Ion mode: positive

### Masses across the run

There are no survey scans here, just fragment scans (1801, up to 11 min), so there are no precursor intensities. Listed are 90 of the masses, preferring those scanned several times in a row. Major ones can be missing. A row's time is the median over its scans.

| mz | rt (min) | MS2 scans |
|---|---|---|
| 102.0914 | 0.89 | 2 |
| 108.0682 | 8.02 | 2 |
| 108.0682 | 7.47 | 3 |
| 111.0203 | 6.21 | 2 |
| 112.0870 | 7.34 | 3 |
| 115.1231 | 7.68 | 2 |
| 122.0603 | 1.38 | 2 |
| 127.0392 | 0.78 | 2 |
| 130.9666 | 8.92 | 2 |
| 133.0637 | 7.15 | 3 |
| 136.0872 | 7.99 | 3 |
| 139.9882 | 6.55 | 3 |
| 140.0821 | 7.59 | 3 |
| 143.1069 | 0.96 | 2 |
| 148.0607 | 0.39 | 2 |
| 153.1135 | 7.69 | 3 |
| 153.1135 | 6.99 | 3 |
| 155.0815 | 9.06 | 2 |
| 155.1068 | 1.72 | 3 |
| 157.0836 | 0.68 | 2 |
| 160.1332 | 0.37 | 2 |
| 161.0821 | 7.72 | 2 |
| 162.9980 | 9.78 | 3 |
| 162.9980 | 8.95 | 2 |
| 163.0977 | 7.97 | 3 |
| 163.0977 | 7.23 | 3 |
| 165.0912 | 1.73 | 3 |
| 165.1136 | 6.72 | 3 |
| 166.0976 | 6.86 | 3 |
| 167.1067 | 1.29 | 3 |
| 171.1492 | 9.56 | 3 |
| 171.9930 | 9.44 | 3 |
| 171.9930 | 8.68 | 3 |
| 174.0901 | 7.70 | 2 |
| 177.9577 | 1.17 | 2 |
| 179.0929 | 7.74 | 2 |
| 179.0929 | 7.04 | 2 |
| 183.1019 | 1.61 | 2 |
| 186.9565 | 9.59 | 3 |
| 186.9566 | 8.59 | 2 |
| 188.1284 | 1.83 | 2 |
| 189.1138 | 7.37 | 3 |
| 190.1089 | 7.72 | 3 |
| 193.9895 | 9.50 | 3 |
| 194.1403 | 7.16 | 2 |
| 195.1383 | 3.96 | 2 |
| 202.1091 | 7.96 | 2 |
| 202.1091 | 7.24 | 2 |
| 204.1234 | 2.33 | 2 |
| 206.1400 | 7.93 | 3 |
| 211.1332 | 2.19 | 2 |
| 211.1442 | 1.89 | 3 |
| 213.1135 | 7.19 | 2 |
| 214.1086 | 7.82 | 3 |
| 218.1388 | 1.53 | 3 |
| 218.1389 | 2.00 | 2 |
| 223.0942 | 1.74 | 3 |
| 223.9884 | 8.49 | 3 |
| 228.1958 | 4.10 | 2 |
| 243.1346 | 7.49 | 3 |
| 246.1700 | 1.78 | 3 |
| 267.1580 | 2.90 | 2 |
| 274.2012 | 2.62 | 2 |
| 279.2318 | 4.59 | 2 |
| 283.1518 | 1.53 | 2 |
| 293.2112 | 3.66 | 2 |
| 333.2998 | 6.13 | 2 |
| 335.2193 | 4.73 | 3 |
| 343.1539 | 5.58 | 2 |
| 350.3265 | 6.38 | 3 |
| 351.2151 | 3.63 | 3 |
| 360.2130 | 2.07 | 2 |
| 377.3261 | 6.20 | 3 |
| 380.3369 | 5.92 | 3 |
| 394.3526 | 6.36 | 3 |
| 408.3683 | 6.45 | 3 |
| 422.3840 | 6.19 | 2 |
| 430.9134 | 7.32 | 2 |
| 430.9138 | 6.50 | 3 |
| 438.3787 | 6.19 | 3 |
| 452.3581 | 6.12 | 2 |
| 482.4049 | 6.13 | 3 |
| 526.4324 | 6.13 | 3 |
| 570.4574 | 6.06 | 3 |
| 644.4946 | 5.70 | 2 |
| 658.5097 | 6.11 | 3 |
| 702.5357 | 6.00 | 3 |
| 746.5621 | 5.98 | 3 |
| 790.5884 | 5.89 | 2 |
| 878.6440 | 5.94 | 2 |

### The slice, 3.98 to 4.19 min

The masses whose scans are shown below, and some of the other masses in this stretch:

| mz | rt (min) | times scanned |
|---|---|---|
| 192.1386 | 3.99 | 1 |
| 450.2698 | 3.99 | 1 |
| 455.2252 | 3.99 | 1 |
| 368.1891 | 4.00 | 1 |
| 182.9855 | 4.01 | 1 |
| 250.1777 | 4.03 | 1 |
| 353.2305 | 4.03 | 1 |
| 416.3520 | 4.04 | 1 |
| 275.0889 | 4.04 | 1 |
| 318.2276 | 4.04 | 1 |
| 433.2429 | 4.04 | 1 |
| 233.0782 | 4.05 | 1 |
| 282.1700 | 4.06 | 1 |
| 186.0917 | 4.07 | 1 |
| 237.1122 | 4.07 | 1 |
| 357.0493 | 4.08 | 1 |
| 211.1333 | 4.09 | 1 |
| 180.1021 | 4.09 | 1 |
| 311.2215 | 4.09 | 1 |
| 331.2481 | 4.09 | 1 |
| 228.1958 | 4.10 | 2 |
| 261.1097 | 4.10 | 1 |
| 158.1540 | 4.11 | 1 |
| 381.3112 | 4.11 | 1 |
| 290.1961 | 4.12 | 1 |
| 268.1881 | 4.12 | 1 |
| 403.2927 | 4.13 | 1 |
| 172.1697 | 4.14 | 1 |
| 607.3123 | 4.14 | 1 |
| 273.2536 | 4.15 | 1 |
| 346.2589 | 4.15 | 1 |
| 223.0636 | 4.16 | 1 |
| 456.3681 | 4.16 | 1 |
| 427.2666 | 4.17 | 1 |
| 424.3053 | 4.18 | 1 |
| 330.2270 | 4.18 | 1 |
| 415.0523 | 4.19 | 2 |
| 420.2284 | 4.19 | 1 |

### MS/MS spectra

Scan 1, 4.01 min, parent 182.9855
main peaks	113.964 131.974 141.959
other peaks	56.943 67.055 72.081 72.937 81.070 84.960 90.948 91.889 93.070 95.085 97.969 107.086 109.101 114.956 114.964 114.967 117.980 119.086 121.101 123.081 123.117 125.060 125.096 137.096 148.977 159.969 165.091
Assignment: Reads as inorganic or metal-containing ion. Confidence 0.80.

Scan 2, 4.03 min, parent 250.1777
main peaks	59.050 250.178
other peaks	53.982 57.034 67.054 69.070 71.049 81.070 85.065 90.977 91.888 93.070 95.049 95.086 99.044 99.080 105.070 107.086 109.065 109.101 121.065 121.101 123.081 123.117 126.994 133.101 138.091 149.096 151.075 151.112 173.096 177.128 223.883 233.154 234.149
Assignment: Tentatively 13-aminotridec-8-enoic acid, NCCCCC=CCCCCCCC(=O)O or a related isomer (C13H25NO2, [M+Na]+). Confidence 0.61. Class: Fatty Acyls. Another ion of the same compound would help confirm this.
Assigned peaks: 57.034 C3H5O+; 59.050 C3H7O+; 67.054 C5H7+; 69.070 C5H9+; 71.049 C4H7O+; 81.070 C6H9+; 85.065 C5H9O+; 93.070 C7H9+; 95.049 C6H7O+; 95.086 C7H11+; 99.044 C5H7O2+; 99.080 C6H11O+; 105.070 C8H9+; 107.086 C8H11+; 109.065 C7H9O+; 109.101 C8H13+; 121.065 C8H9O+; 121.101 C9H13+; 123.081 C8H11O+; 123.117 C9H15+; 133.101 C10H13+; 138.091 C8H12NO+; 149.096 C10H13O+; 151.112 C10H15O+; 177.128 C12H17O+; 250.178 C13H25NNaO2+ precursor

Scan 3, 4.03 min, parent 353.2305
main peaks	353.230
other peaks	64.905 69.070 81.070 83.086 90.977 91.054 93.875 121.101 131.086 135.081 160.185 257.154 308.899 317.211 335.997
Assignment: Tentative composition C18H34NaO5+. This scan alone may not settle the call.

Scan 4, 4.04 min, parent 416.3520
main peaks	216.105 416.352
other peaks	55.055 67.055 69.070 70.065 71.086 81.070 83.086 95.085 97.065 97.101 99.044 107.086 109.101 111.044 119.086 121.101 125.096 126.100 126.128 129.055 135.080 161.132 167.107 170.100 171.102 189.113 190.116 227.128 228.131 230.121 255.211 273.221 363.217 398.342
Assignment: The ion is C27H46NO2+. Confidence 1.00.
Assigned peaks: 55.055 C4H7+; 67.055 C5H7+; 69.070 C5H9+; 70.065 C4H8N+; 71.086 C5H11+; 81.070 C6H9+; 83.086 C6H11+; 95.085 C7H11+; 97.065 C6H9O+; 97.101 C7H13+; 99.044 C5H7O2+; 107.086 C8H11+; 109.101 C8H13+; 111.044 C6H7O2+; 119.086 C9H11+; 121.101 C9H13+; 125.096 C8H13O+; 126.128 C8H16N+; 135.080 C9H11O+; 161.132 C12H17+; 167.107 C10H15O2+; 255.211 C19H27+; 273.221 C19H29O+; 398.342 C27H44NO+ (H2O lost); 416.352 C27H46NO2+ precursor

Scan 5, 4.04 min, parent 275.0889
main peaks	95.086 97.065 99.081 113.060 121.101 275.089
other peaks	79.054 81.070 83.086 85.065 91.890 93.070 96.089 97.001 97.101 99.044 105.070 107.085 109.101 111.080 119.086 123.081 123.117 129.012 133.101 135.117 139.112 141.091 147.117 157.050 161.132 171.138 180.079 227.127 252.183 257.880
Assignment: C13H16NaO5+; most likely C13H16O5 as [M+Na]+. No structure assigned. Confidence 0.78.
Assigned peaks: 79.054 C6H7+; 81.070 C6H9+; 83.086 C6H11+; 85.065 C5H9O+; 93.070 C7H9+; 95.086 C7H11+; 97.065 C6H9O+; 97.101 C7H13+; 99.044 C5H7O2+; 99.081 C6H11O+; 105.070 C8H9+; 107.085 C8H11+; 109.101 C8H13+; 111.080 C7H11O+; 113.060 C6H9O2+; 119.086 C9H11+; 121.101 C9H13+; 123.081 C8H11O+; 123.117 C9H15+; 133.101 C10H13+; 135.117 C10H15+; 139.112 C9H15O+; 141.091 C8H13O2+; 147.117 C11H15+; 157.050 C7H9O4+; 275.089 C13H16NaO5+ precursor

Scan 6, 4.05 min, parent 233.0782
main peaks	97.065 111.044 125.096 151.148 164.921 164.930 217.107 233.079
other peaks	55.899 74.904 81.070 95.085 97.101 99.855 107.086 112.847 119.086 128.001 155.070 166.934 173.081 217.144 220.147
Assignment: The ion is C11H14NaO4+. Another ion of the same compound would help confirm this.

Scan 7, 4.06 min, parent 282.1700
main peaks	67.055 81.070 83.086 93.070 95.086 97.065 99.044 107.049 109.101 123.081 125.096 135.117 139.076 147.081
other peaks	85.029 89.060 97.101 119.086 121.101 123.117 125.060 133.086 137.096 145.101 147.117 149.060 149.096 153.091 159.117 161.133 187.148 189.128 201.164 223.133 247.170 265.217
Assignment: C15H24NO4+; most likely C15H20O4 as [M+NH4]+. No structure assigned. Confidence 0.84.
Assigned peaks: 67.055 C5H7+; 81.070 C6H9+; 83.086 C6H11+; 85.029 C4H5O2+; 93.070 C7H9+; 95.086 C7H11+; 97.065 C6H9O+; 97.101 C7H13+; 99.044 C5H7O2+; 107.049 C7H7O+; 109.101 C8H13+; 119.086 C9H11+; 121.101 C9H13+; 123.081 C8H11O+; 123.117 C9H15+; 125.060 C7H9O2+; 125.096 C8H13O+; 135.117 C10H15+; 137.096 C9H13O+; 139.076 C8H11O2+; 145.101 C11H13+; 147.081 C10H11O+; 147.117 C11H15+; 149.060 C9H9O2+; 149.096 C10H13O+; 153.091 C9H13O2+; 159.117 C12H15+; 161.133 C12H17+; 187.148 C14H19+ (CH5NO4 lost); 189.128 C13H17O+ (C2H7NO3 lost); 223.133 C13H19O3+ (C2H5NO lost)

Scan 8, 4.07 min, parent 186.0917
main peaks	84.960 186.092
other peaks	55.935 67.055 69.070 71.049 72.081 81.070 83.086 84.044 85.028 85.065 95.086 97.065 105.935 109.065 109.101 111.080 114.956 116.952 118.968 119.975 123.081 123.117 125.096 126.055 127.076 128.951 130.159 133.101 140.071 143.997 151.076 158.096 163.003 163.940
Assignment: Tentative composition C12H12NO+. The call may need more than this one scan.

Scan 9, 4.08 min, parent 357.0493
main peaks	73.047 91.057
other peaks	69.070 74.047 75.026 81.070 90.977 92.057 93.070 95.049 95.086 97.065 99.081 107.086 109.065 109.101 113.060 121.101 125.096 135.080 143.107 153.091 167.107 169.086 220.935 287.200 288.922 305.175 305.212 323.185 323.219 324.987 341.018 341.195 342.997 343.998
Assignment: By mass alone: 143.107 C8H15O2+, 107.086 C8H11+. No formula scored well. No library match.

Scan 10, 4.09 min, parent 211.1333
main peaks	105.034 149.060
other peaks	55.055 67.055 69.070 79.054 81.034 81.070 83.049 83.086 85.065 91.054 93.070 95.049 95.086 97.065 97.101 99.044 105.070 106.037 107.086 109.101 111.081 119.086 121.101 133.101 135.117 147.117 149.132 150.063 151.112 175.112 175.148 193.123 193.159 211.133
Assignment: C12H19O3+; most likely C12H18O3 as [M+H]+. No structure assigned. Confidence 0.85.
Assigned peaks: 55.055 C4H7+; 67.055 C5H7+; 69.070 C5H9+; 81.034 C5H5O+; 81.070 C6H9+; 83.049 C5H7O+; 83.086 C6H11+; 91.054 C7H7+; 93.070 C7H9+; 95.049 C6H7O+; 95.086 C7H11+; 97.065 C6H9O+; 99.044 C5H7O2+; 105.034 C7H5O+; 105.070 C8H9+; 107.086 C8H11+; 109.101 C8H13+; 111.081 C7H11O+; 119.086 C9H11+ (C3H8O3 lost); 121.101 C9H13+ (C3H6O3 lost); 133.101 C10H13+ (C2H6O3 lost); 135.117 C10H15+ (C2H4O3 lost); 147.117 C11H15+ (CH2O2 + H2O lost); 149.060 C9H9O2+; 151.112 C10H15O+ (C2H4O2 lost); 175.112 C12H15O+ (2 H2O lost); 193.123 C12H17O2+ (H2O lost); 211.133 C12H19O3+ precursor

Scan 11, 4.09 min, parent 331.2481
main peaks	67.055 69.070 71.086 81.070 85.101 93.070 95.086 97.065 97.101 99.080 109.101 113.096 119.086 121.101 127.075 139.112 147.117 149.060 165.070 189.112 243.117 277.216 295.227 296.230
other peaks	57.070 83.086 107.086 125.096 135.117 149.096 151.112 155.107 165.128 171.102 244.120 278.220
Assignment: C18H35O5+; most likely C18H34O5 as [M+H]+. No structure assigned. Confidence 0.96.
Assigned peaks: 57.070 C4H9+; 67.055 C5H7+; 69.070 C5H9+; 71.086 C5H11+; 81.070 C6H9+; 83.086 C6H11+; 85.101 C6H13+; 93.070 C7H9+; 95.086 C7H11+; 97.065 C6H9O+; 97.101 C7H13+; 99.080 C6H11O+; 107.086 C8H11+; 109.101 C8H13+; 113.096 C7H13O+; 119.086 C9H11+; 121.101 C9H13+; 125.096 C8H13O+; 127.075 C7H11O2+; 135.117 C10H15+; 139.112 C9H15O+; 147.117 C11H15+; 149.060 C9H9O2+; 149.096 C10H13O+; 151.112 C10H15O+; 155.107 C9H15O2+; 165.128 C11H17O+; 171.102 C9H15O3+; 189.112 C9H17O4+; 277.216 C18H29O2+ (3 H2O lost); 295.227 C18H31O3+ (2 H2O lost)

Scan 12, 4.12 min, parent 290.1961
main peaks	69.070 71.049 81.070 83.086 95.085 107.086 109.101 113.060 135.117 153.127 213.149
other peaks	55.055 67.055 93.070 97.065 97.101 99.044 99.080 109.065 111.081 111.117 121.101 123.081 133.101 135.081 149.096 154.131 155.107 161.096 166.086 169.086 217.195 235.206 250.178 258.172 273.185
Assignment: C14H28NO5+; most likely C14H24O5 as [M+NH4]+. No structure assigned. Confidence 0.78.
Assigned peaks: 55.055 C4H7+; 67.055 C5H7+; 69.070 C5H9+; 71.049 C4H7O+; 81.070 C6H9+; 83.086 C6H11+; 93.070 C7H9+; 95.085 C7H11+; 97.065 C6H9O+; 97.101 C7H13+; 99.044 C5H7O2+; 99.080 C6H11O+; 107.086 C8H11+; 109.065 C7H9O+; 109.101 C8H13+; 111.081 C7H11O+; 111.117 C8H15+; 113.060 C6H9O2+; 121.101 C9H13+; 123.081 C8H11O+; 133.101 C10H13+; 135.081 C9H11O+; 135.117 C10H15+; 149.096 C10H13O+; 153.127 C10H17O+; 155.107 C9H15O2+; 161.096 C11H13O+; 213.149 C12H21O3+ (C2H7NO2 lost)

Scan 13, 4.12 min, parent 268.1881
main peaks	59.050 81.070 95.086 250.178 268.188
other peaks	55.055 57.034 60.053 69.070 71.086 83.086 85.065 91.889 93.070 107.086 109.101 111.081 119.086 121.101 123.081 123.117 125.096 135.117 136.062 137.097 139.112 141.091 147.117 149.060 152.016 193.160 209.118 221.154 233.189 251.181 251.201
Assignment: Neutral losses: H2O to 250.178. By mass alone: 136.062 C5H6N5+, 85.065 C5H9O+, 83.086 C6H11+, 71.086 C5H11+, 69.070 C5H9+, 59.050 C3H7O+, 57.034 C3H5O+, 55.055 C4H7+. Candidate ion formulas, none certain: C13H27NNaO3+ 0.32. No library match.

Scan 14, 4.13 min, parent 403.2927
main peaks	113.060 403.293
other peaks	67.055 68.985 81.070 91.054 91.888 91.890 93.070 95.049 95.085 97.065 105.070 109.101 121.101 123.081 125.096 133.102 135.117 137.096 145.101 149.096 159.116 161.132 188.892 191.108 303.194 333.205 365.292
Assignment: Tentative composition C22H40N2NaO3+. Another ion of the same compound would help confirm this. Confidence 0.85.
Assigned peaks: 67.055 C5H7+; 81.070 C6H9+; 91.054 C7H7+; 93.070 C7H9+; 95.049 C6H7O+; 95.085 C7H11+; 97.065 C6H9O+; 105.070 C8H9+; 109.101 C8H13+; 113.060 C6H9O2+; 121.101 C9H13+; 123.081 C8H11O+; 125.096 C8H13O+; 133.102 C10H13+; 135.117 C10H15+; 137.096 C9H13O+; 145.101 C11H13+; 149.096 C10H13O+; 159.116 C12H15+; 161.132 C12H17+; 303.194 C17H28NaO3+; 403.293 C22H40N2NaO3+ precursor

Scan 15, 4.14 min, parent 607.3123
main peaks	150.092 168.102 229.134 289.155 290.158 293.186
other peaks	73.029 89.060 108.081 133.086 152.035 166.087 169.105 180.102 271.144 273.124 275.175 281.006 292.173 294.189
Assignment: Tentative composition C33H43N4O7+. Confidence 0.78. Class: Tetrapyrroles and derivatives.
Assigned peaks: 108.081 C7H10N+; 150.092 C9H12NO+; 166.087 C9H12NO2+; 168.102 C9H14NO2+; 229.134 C14H17N2O+; 271.144 C16H19N2O2+; 273.124 C15H17N2O3+; 275.175 C16H23N2O2+; 289.155 C16H21N2O3+; 293.186 C16H25N2O3+

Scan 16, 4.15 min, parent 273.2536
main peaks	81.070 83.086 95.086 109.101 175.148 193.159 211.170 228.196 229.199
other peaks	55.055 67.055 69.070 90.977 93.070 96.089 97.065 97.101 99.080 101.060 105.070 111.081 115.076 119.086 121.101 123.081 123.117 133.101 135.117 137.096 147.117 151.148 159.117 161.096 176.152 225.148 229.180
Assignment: Neutral losses: C2H7N to 228.196. By mass alone: 151.148 C11H19+, 123.117 C9H15+, 109.101 C8H13+, 101.060 C5H9O2+, 99.080 C6H11O+, 97.101 C7H13+, 95.086 C7H11+, 83.086 C6H11+, 81.070 C6H9+, 69.070 C5H9+, 67.055 C5H7+, 55.055 C4H7+. Candidate ion formulas, none certain: C15H33N2O2+ 0.12. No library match.

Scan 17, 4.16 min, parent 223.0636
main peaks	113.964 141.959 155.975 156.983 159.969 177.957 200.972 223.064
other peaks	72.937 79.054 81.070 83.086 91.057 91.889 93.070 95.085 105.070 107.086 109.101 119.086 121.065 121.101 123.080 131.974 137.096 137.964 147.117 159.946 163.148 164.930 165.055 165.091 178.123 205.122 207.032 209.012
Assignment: Reads as inorganic or metal-containing ion. Confidence 0.80.

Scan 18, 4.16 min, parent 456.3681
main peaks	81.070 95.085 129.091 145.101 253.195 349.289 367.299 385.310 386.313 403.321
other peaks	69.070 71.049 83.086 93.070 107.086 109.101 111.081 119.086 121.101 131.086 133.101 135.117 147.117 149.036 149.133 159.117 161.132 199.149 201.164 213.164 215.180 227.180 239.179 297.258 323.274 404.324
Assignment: Tentatively CC(O)C(O)CCC(C)C1CCC2C3C(O)CC4CC(O)CCC4(C)C3CC(O)C12C or a related isomer (C26H46O5, [M+NH4]+). Confidence 0.52. Class: Steroids and steroid derivatives.
Assigned peaks: 69.070 C5H9+; 71.049 C4H7O+; 81.070 C6H9+; 83.086 C6H11+; 93.070 C7H9+; 95.085 C7H11+; 107.086 C8H11+; 109.101 C8H13+; 111.081 C7H11O+; 119.086 C9H11+; 121.101 C9H13+; 129.091 C7H13O2+; 131.086 C10H11+; 133.101 C10H13+; 135.117 C10H15+; 145.101 C11H13+; 147.117 C11H15+; 149.133 C11H17+; 159.117 C12H15+; 161.132 C12H17+; 199.149 C15H19+; 201.164 C15H21+; 213.164 C16H21+; 215.180 C16H23+; 227.180 C17H23+; 239.179 C18H23+; 323.274 C24H35+; 367.299 C26H39O+; 385.310 C26H41O2+; 403.321 C26H43O3+ (2 H2O + NH3 lost)
Ranked candidates for C26H46O5 [M+NH4]+: CC(O)C(O)CCC(C)C1CCC2C3C(O)CC4CC(O)CCC4(C)C3CC(O)C12C (22%); CC(CCC(O)CCO)C1CCC2C3C(O)CC4CC(O)CCC4(C)C3CC(O)C12C (13%); none of these (65%)

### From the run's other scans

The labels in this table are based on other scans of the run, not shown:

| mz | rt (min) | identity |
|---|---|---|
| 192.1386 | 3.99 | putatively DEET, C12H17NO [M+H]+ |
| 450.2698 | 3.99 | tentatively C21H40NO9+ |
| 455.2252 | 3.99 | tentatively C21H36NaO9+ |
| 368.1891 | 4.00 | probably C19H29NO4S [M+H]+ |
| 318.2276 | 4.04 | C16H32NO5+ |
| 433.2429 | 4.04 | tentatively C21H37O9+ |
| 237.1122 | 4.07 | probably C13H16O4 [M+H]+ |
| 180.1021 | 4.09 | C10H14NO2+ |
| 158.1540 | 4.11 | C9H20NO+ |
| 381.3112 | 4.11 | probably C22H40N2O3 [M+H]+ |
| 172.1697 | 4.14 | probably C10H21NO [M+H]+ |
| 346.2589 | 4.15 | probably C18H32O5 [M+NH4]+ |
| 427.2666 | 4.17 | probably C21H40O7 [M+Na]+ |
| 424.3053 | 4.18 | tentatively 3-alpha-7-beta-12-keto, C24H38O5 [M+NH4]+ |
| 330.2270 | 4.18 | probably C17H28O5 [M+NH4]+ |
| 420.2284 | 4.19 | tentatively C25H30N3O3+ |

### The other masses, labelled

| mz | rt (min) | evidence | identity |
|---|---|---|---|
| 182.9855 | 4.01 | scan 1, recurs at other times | probably an inorganic or metal-containing ion (perhaps background, or a peak's tail) |
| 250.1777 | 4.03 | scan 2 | tentatively 13-aminotridec-8-enoic acid or an isomer, C13H25NO2 [M+Na]+ |
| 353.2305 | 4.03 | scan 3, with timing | probably [M+Na]+ of the molecule that gives 331.2481 (C18H34O5) |
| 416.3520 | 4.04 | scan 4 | C27H46NO2+ |
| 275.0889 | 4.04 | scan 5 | probably C13H16O5 [M+Na]+ |
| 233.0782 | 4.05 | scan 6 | probably C11H14NaO4+ |
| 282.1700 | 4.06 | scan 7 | probably C15H20O4 [M+NH4]+ |
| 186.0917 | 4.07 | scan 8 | tentatively C12H12NO+ |
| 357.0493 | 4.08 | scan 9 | not assigned |
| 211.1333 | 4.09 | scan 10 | probably C12H18O3 [M+H]+ |
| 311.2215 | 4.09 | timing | probably [M+H-H2O]+ of the molecule that gives 346.2589 (C18H32O5) |
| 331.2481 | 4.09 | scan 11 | probably C18H34O5 [M+H]+ |
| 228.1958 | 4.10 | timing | probably [M+H]+ of the molecule that gives 250.1777 (tentatively 13-aminotridec-8-enoic acid or an isomer) |
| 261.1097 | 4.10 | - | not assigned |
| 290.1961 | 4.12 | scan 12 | probably C14H24O5 [M+NH4]+ |
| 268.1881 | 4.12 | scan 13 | not assigned |
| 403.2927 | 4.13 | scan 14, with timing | probably [M+Na]+ of the molecule that gives 381.3112 (C22H40N2O3) |
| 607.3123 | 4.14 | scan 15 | tentatively C33H43N4O7+ |
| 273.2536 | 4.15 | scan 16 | not assigned |
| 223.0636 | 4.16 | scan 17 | probably an inorganic or metal-containing ion |
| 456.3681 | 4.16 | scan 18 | tentatively CC(O)C(O)CCC(C)C1CCC2C3C(O)CC4CC(O)CCC4(C)C3CC(O)C12C or an isomer, C26H46O5 [M+NH4]+ |
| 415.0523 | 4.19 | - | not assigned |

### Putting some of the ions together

- At 4.03 min, 2 masses probably come from one molecule, tentatively 13-aminotridec-8-enoic acid or an isomer (C13H25NO2): 250.1777 [M+Na]+ and 228.1958 [M+H]+.
- At 4.09 min, 2 masses probably come from one molecule, C18H34O5: 331.2481 [M+H]+ and 353.2305 [M+Na]+.
- At 4.11 min, 2 masses probably come from one molecule, C22H40N2O3: 381.3112 [M+H]+ and 403.2927 [M+Na]+.
- At 4.15 min, 2 masses probably come from one molecule, C18H32O5: 346.2589 [M+NH4]+ and 311.2215 [M+H-H2O]+.